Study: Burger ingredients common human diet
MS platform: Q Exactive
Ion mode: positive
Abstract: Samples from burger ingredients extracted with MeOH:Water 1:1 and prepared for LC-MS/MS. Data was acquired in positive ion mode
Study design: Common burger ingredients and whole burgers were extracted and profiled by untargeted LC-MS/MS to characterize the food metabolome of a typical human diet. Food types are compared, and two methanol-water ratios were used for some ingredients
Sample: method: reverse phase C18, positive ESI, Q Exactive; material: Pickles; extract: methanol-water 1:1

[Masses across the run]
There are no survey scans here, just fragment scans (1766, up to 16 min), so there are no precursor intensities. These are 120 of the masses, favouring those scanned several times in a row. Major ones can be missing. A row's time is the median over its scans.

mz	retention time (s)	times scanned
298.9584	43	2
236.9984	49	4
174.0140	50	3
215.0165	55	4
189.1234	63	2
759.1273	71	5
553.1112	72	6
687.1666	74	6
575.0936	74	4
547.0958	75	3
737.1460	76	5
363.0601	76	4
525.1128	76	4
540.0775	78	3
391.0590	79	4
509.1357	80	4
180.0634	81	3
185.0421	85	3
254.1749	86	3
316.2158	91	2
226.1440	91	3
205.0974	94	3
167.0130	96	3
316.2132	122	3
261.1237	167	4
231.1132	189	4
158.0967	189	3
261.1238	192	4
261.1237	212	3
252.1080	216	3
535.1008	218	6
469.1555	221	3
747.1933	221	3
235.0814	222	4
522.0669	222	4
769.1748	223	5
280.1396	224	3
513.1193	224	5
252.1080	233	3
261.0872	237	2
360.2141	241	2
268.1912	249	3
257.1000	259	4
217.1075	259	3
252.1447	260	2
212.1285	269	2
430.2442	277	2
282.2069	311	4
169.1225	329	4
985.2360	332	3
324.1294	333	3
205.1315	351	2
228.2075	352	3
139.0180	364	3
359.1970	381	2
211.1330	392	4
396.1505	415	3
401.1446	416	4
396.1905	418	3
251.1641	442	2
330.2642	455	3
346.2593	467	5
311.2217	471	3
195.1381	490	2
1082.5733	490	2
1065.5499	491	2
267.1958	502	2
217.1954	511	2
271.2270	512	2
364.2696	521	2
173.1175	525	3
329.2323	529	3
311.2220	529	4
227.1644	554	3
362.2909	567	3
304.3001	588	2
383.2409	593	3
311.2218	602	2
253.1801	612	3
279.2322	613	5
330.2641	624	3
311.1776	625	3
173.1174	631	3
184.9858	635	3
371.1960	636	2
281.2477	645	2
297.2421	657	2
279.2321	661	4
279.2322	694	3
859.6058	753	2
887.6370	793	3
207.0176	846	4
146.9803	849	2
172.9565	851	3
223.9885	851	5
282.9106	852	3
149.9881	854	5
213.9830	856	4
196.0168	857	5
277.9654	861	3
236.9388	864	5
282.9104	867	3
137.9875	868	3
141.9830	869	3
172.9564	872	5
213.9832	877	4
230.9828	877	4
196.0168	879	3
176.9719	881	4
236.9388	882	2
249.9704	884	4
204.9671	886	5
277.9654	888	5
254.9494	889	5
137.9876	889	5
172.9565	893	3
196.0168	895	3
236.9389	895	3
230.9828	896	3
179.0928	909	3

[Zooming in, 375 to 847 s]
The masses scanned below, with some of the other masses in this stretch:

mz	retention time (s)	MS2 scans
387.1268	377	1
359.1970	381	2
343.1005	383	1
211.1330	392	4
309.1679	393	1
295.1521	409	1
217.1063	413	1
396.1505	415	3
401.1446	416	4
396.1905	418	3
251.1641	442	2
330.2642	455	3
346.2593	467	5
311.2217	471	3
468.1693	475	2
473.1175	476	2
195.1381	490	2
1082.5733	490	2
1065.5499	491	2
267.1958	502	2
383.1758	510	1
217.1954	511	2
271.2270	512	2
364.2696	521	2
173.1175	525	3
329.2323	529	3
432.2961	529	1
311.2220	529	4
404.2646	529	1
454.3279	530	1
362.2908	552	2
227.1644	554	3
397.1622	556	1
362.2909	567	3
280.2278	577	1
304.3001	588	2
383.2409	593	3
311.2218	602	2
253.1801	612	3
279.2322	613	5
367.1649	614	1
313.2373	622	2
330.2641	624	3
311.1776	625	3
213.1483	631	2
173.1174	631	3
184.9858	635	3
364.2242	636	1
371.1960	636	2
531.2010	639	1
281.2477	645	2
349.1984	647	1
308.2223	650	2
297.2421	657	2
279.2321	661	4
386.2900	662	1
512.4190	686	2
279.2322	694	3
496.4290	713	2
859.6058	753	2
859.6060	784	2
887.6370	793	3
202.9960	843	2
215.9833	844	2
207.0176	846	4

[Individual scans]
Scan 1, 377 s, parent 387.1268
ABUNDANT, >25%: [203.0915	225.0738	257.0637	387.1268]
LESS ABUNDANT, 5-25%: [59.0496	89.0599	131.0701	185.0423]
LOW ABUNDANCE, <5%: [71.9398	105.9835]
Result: Likely formula C15H24O10 ([M+Na]+, ion C15H24NaO10+). Class: Carboxylic acids and derivatives.
Candidates for C15H24O10 [M+Na]+, with the chance of each:
- CC(O)C(=O)OC(C)C(=O)OCCCOC(=O)C(C)OC(=O)C(C)O (0.26)
- CC(COC(=O)C(C)OC(=O)C(C)O)OC(=O)C(C)OC(=O)C(C)O (in silico) (0.09)
- none of these (0.65)
Peaks:
- m/z 59.0496 C3H7O+
- m/z 89.0599 C4H9O2+
- m/z 131.0701 C6H11O3+
- m/z 185.0423 C6H10NaO5+
- m/z 203.0915 C9H15O5+
- m/z 225.0738 C9H14NaO5+
- m/z 257.0637 C9H14NaO7+
- m/z 387.1268 precursor

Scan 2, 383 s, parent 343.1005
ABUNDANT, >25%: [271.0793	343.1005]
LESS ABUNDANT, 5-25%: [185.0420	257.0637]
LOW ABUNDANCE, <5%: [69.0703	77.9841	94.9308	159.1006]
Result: Tentative composition C13H20NaO9+.
Candidates for C13H20O9 [M+Na]+, with the chance of each:
- CC(O)CC(=O)OC(C)C(=O)OC(C)C(=O)OC(C)C(=O)O (0.09)
- COC(C)C(=O)OC(C)C(=O)OC(C)C(=O)OC(C)C(=O)O (0.05)
- none of these (0.86)
Peaks:
- m/z 69.0703 C5H9+
- m/z 185.0420 C6H10NaO5+
- m/z 257.0637 C9H14NaO7+
- m/z 271.0793 C10H16NaO7+
- m/z 343.1005 precursor

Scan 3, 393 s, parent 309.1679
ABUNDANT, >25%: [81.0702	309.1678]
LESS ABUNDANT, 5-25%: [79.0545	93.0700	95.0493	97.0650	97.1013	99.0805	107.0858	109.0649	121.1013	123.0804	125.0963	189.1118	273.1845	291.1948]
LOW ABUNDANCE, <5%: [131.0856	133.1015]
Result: Tentative composition C15H26NaO5+. Another ion of the same compound would help confirm this.
Peaks:
- m/z 79.0545 C6H7+
- m/z 81.0702 C6H9+
- m/z 93.0700 C7H9+
- m/z 95.0493 C6H7O+
- m/z 97.0650 C6H9O+
- m/z 97.1013 C7H13+
- m/z 99.0805 C6H11O+
- m/z 107.0858 C8H11+
- m/z 109.0649 C7H9O+
- m/z 121.1013 C9H13+
- m/z 123.0804 C8H11O+
- m/z 125.0963 C8H13O+
- m/z 131.0856 C10H11+
- m/z 133.1015 C10H13+
- m/z 189.1118 C9H17O4+
- m/z 309.1678 precursor

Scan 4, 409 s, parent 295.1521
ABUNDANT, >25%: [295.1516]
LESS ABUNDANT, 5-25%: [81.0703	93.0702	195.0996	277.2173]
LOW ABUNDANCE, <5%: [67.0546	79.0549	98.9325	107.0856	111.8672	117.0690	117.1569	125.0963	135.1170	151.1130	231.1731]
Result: Tentative composition C14H24NaO5+. Another ion of the same compound would help confirm this.
Peaks:
- m/z 67.0546 C5H7+
- m/z 79.0549 C6H7+
- m/z 81.0703 C6H9+
- m/z 93.0702 C7H9+
- m/z 107.0856 C8H11+
- m/z 117.0690 C9H9+
- m/z 125.0963 C8H13O+
- m/z 135.1170 C10H15+
- m/z 195.0996 C9H16NaO3+
- m/z 295.1516 precursor

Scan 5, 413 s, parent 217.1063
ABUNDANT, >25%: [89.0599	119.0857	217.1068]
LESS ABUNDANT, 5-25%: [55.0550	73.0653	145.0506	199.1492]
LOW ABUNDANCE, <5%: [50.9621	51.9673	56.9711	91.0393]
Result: Small ions: 145.0506 C7H5N4+, 119.0857 C9H11+, 89.0599 C4H9O2+, 73.0653 C4H9O+. Possible markers: 89.0599 (polyethylene glycol unit).

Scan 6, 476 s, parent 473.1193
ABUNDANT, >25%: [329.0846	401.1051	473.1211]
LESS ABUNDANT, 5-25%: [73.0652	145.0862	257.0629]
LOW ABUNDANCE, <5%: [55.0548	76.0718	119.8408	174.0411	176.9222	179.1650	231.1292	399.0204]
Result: Small ions: 145.0862 C7H13O3+, 73.0652 C4H9O+.

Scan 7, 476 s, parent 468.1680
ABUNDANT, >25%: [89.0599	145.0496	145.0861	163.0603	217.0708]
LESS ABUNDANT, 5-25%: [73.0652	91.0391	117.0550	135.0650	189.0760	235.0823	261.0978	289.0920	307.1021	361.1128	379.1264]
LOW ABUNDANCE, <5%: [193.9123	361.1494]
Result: Small ions: 163.0603 C6H11O5+, 145.0861 C7H13O3+, 145.0496 C6H9O4+, 117.0550 C5H9O3+, 91.0391 C3H7O3+, 89.0599 C4H9O2+, 73.0652 C4H9O+. Possible markers: 163.0603 (hexose oxonium), 89.0599 (polyethylene glycol unit).

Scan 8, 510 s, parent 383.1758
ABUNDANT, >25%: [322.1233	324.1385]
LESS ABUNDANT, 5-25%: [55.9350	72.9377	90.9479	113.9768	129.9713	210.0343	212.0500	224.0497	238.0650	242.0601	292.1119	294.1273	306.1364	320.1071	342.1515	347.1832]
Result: Likely iron adduct ion: FeC18H33NO4+.

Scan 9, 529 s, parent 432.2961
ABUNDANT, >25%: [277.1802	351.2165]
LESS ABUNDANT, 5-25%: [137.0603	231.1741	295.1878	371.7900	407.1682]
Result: Ranked ion formulas (unconfirmed): C22H42NO7+, score 0.39. Small ions: 137.0603 C8H9O2+.

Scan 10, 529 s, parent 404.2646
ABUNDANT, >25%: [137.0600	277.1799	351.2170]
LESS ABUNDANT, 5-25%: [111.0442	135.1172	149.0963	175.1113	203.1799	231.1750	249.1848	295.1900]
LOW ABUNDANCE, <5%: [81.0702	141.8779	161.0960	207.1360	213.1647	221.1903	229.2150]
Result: Tentative composition C20H38NO7+. Another ion of the same compound would help confirm this.
Peaks:
- m/z 111.0442 C6H7O2+
- m/z 135.1172 C10H15+
- m/z 137.0600 C8H9O2+
- m/z 149.0963 C10H13O+
- m/z 161.0960 C11H13O+
- m/z 175.1113 C12H15O+
- m/z 203.1799 C15H23+
- m/z 213.1647 C16H21+
- m/z 277.1799 C17H25O3+
- m/z 295.1900 C17H27O4+
- m/z 351.2170 C20H31O5+

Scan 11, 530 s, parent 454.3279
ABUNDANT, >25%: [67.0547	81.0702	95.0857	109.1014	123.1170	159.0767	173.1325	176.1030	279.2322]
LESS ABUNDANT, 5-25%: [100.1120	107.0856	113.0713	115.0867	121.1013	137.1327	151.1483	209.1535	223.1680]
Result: Tentative composition C24H44N3O5+.
Peaks:
- m/z 67.0547 C5H7+
- m/z 81.0702 C6H9+
- m/z 95.0857 C7H11+
- m/z 100.1120 C6H14N+
- m/z 107.0856 C8H11+
- m/z 109.1014 C8H13+
- m/z 113.0713 C5H9N2O+
- m/z 115.0867 C5H11N2O+
- m/z 121.1013 C9H13+
- m/z 123.1170 C9H15+
- m/z 137.1327 C10H17+
- m/z 151.1483 C11H19+
- m/z 159.0767 C6H11N2O3+
- m/z 173.1325 C13H17+
- m/z 176.1030 C6H14N3O3+
- m/z 209.1535 C13H21O2+
- m/z 279.2322 C18H31O2+

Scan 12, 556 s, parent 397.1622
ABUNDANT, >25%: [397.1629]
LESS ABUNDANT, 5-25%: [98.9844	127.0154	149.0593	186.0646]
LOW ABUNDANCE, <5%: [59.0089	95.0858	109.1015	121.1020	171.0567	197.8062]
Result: Likely formula C21H26O6 ([M+Na]+, ion C21H26NaO6+). A better scan would help confirm this.
Peaks:
- m/z 95.0858 C7H11+
- m/z 109.1015 C8H13+
- m/z 121.1020 C9H13+
- m/z 127.0154 C7H4NaO+
- m/z 149.0593 C9H9O2+
- m/z 186.0646 C10H11NaO2+•
- m/z 397.1629 precursor

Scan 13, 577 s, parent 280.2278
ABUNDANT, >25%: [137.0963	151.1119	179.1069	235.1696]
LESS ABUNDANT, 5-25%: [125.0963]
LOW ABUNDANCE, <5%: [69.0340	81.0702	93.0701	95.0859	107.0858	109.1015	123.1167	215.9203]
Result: Tentative composition C17H30NO2+.
Peaks:
- m/z 125.0963 C8H13O+
- m/z 137.0963 C9H13O+
- m/z 151.1119 C10H15O+
- m/z 179.1069 C11H15O2+
- m/z 235.1696 C15H23O2+

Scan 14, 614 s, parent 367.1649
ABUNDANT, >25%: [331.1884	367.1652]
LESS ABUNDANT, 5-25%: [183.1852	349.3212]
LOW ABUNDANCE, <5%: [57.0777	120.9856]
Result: Likely formula C18H29ClO4 ([M+Na]+, ion C18H29ClNaO4+). A better scan would help confirm this.
Peaks:
- m/z 331.1884 C18H28NaO4+
- m/z 367.1652 precursor

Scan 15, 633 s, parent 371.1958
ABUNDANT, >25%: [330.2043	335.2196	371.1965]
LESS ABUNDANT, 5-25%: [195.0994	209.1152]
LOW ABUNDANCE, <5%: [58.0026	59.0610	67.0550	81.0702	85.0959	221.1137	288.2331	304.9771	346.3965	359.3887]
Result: Tentative composition C18H33ClNaO4+. A better scan would help confirm this. Much of the strong signal is not assigned to this ion.

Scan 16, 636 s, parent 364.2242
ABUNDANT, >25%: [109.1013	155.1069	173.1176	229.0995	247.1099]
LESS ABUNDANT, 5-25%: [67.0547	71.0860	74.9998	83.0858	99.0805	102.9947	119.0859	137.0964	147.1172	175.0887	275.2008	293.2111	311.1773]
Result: Tentative composition C18H35ClNO4+.
Peaks:
- m/z 67.0547 C5H7+
- m/z 71.0860 C5H11+
- m/z 74.9998 C3H4Cl+
- m/z 83.0858 C6H11+
- m/z 99.0805 C6H11O+
- m/z 102.9947 C4H4ClO+
- m/z 109.1013 C8H13+
- m/z 119.0859 C9H11+
- m/z 137.0964 C9H13O+
- m/z 147.1172 C11H15+
- m/z 155.1069 C9H15O2+
- m/z 173.1176 C9H17O3+
- m/z 175.0887 C9H16ClO+
- m/z 247.1099 C12H20ClO3+
- m/z 311.1773 C18H28ClO2+

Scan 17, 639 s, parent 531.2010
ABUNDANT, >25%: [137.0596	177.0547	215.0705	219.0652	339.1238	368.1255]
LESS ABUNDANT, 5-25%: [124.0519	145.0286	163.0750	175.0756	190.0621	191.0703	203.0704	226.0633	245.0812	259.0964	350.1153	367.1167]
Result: Tentative composition C31H31O8+.
Peaks:
- m/z 137.0596 C8H9O2+
- m/z 145.0286 C9H5O2+
- m/z 163.0750 C10H11O2+
- m/z 175.0756 C11H11O2+
- m/z 177.0547 C10H9O3+
- m/z 190.0621 C11H10O3+•
- m/z 191.0703 C11H11O3+
- m/z 203.0704 C12H11O3+
- m/z 215.0705 C13H11O3+
- m/z 219.0652 C12H11O4+
- m/z 226.0633 C14H10O3+•
- m/z 245.0812 C14H13O4+
- m/z 259.0964 C15H15O4+
- m/z 339.1238 C20H19O5+
- m/z 350.1153 C21H18O5+•
- m/z 368.1255 C21H20O6+•

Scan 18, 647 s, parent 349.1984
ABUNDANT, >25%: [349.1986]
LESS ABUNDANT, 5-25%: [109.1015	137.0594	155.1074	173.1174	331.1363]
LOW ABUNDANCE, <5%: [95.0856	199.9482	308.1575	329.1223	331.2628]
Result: Likely formula C18H30O5 ([M+Na]+, ion C18H30NaO5+). A better scan would help confirm this.
Peaks:
- m/z 95.0856 C7H11+
- m/z 109.1015 C8H13+
- m/z 137.0594 C8H9O2+
- m/z 155.1074 C9H15O2+
- m/z 173.1174 C9H17O3+
- m/z 349.1986 precursor

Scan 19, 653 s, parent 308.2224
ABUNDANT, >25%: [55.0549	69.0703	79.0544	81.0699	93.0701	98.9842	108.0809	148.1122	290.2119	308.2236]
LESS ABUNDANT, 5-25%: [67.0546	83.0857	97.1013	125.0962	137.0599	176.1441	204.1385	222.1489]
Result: The ion is C18H30NO3+.
Peaks:
- m/z 55.0549 C4H7+
- m/z 67.0546 C5H7+
- m/z 69.0703 C5H9+
- m/z 79.0544 C6H7+
- m/z 81.0699 C6H9+
- m/z 83.0857 C6H11+
- m/z 93.0701 C7H9+
- m/z 97.1013 C7H13+
- m/z 108.0809 C7H10N+
- m/z 125.0962 C8H13O+
- m/z 137.0599 C8H9O2+
- m/z 148.1122 C10H14N+
- m/z 176.1441 C12H18N+
- m/z 204.1385 C13H18NO+
- m/z 222.1489 C13H20NO2+
- m/z 290.2119 C18H28NO2+
- m/z 308.2236 precursor

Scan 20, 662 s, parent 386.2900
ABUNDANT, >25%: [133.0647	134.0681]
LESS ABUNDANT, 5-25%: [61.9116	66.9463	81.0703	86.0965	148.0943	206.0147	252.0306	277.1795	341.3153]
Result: Small ions: 86.0965 C5H12N+, 81.0703 C6H9+.

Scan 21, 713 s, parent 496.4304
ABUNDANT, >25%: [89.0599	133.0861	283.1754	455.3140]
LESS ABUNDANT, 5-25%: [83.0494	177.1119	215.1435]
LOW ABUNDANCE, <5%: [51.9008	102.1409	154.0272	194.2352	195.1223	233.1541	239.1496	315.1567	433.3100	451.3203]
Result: Small ions: 133.0861 C6H13O3+, 89.0599 C4H9O2+, 83.0494 C5H7O+. Possible markers: 133.0861 (polyethylene glycol unit), 89.0599 (polyethylene glycol unit).

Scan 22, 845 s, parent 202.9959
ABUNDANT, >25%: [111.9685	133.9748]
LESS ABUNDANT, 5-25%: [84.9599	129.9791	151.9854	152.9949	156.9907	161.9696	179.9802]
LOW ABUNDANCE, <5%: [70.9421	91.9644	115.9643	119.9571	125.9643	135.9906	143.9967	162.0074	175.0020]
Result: Likely inorganic or metal-containing ion.

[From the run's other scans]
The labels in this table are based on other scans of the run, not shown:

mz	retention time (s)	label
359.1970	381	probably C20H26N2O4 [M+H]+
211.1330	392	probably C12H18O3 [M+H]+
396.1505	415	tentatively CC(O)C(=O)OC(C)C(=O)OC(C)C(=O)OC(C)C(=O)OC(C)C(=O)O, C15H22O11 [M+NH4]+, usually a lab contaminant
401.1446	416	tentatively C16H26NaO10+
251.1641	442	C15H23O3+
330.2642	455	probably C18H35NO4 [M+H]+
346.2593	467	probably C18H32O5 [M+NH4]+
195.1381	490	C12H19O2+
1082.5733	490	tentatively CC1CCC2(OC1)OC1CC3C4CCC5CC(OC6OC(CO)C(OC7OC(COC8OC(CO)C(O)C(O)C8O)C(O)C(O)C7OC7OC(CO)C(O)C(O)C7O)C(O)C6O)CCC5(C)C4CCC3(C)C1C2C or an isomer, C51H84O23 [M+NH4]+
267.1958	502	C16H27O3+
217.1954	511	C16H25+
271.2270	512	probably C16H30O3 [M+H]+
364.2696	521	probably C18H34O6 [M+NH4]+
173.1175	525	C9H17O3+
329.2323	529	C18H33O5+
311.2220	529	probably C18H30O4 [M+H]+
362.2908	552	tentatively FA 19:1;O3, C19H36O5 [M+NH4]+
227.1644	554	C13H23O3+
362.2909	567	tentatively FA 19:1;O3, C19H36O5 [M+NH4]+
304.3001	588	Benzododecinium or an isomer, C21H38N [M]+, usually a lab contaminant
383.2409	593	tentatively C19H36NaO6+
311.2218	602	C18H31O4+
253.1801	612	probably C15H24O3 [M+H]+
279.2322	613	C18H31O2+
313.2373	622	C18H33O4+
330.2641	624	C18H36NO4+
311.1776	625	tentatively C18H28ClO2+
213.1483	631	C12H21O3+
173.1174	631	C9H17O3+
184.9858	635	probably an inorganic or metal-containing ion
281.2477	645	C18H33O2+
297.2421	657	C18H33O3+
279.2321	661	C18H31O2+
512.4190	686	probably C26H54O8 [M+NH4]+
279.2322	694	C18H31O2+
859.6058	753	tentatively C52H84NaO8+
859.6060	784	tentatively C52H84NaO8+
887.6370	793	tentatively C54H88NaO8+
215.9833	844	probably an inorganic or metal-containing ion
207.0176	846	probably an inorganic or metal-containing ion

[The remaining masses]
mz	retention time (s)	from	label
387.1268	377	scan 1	probably C15H24O10 [M+Na]+
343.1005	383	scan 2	tentatively C13H20NaO9+
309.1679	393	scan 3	tentatively C15H26NaO5+
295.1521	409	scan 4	tentatively C14H24NaO5+
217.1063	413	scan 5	unassigned
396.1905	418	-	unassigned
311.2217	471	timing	probably [M+H-H2O]+ of the molecule that gives 346.2593 (C18H32O5)
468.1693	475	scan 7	unassigned
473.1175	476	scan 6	unassigned
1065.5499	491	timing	probably [M+H]+ of the molecule that gives 1082.5733 (C51H84O23)
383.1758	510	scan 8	probably an iron adduct ion
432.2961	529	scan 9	unassigned
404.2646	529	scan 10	tentatively C20H38NO7+
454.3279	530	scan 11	tentatively C24H44N3O5+
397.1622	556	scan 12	probably C21H26O6 [M+Na]+
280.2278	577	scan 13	tentatively C17H30NO2+
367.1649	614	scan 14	probably C18H29ClO4 [M+Na]+
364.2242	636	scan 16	tentatively C18H35ClNO4+
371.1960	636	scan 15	tentatively C18H33ClNaO4+ (the spectrum may be mixed)
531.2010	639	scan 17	tentatively C31H31O8+
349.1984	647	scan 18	probably C18H30O5 [M+Na]+
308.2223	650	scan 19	C18H30NO3+
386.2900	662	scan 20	unassigned
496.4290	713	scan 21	unassigned
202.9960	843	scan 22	probably an inorganic or metal-containing ion

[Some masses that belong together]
- At 467 s, 2 masses probably come from one molecule, C18H32O5: 346.2593 [M+NH4]+ and 311.2217 [M+H-H2O]+.
- At 490 s, 2 masses probably come from one molecule, tentatively CC1CCC2(OC1)OC1CC3C4CCC5CC(OC6OC(CO)C(OC7OC(COC8OC(CO)C(O)C(O)C8O)C(O)C(O)C7OC7OC(CO)C(O)C(O)C7O)C(O)C6O)CCC5(C)C4CCC3(C)C1C2C or an isomer (C51H84O23): 1082.5733 [M+NH4]+ and 1065.5499 [M+H]+.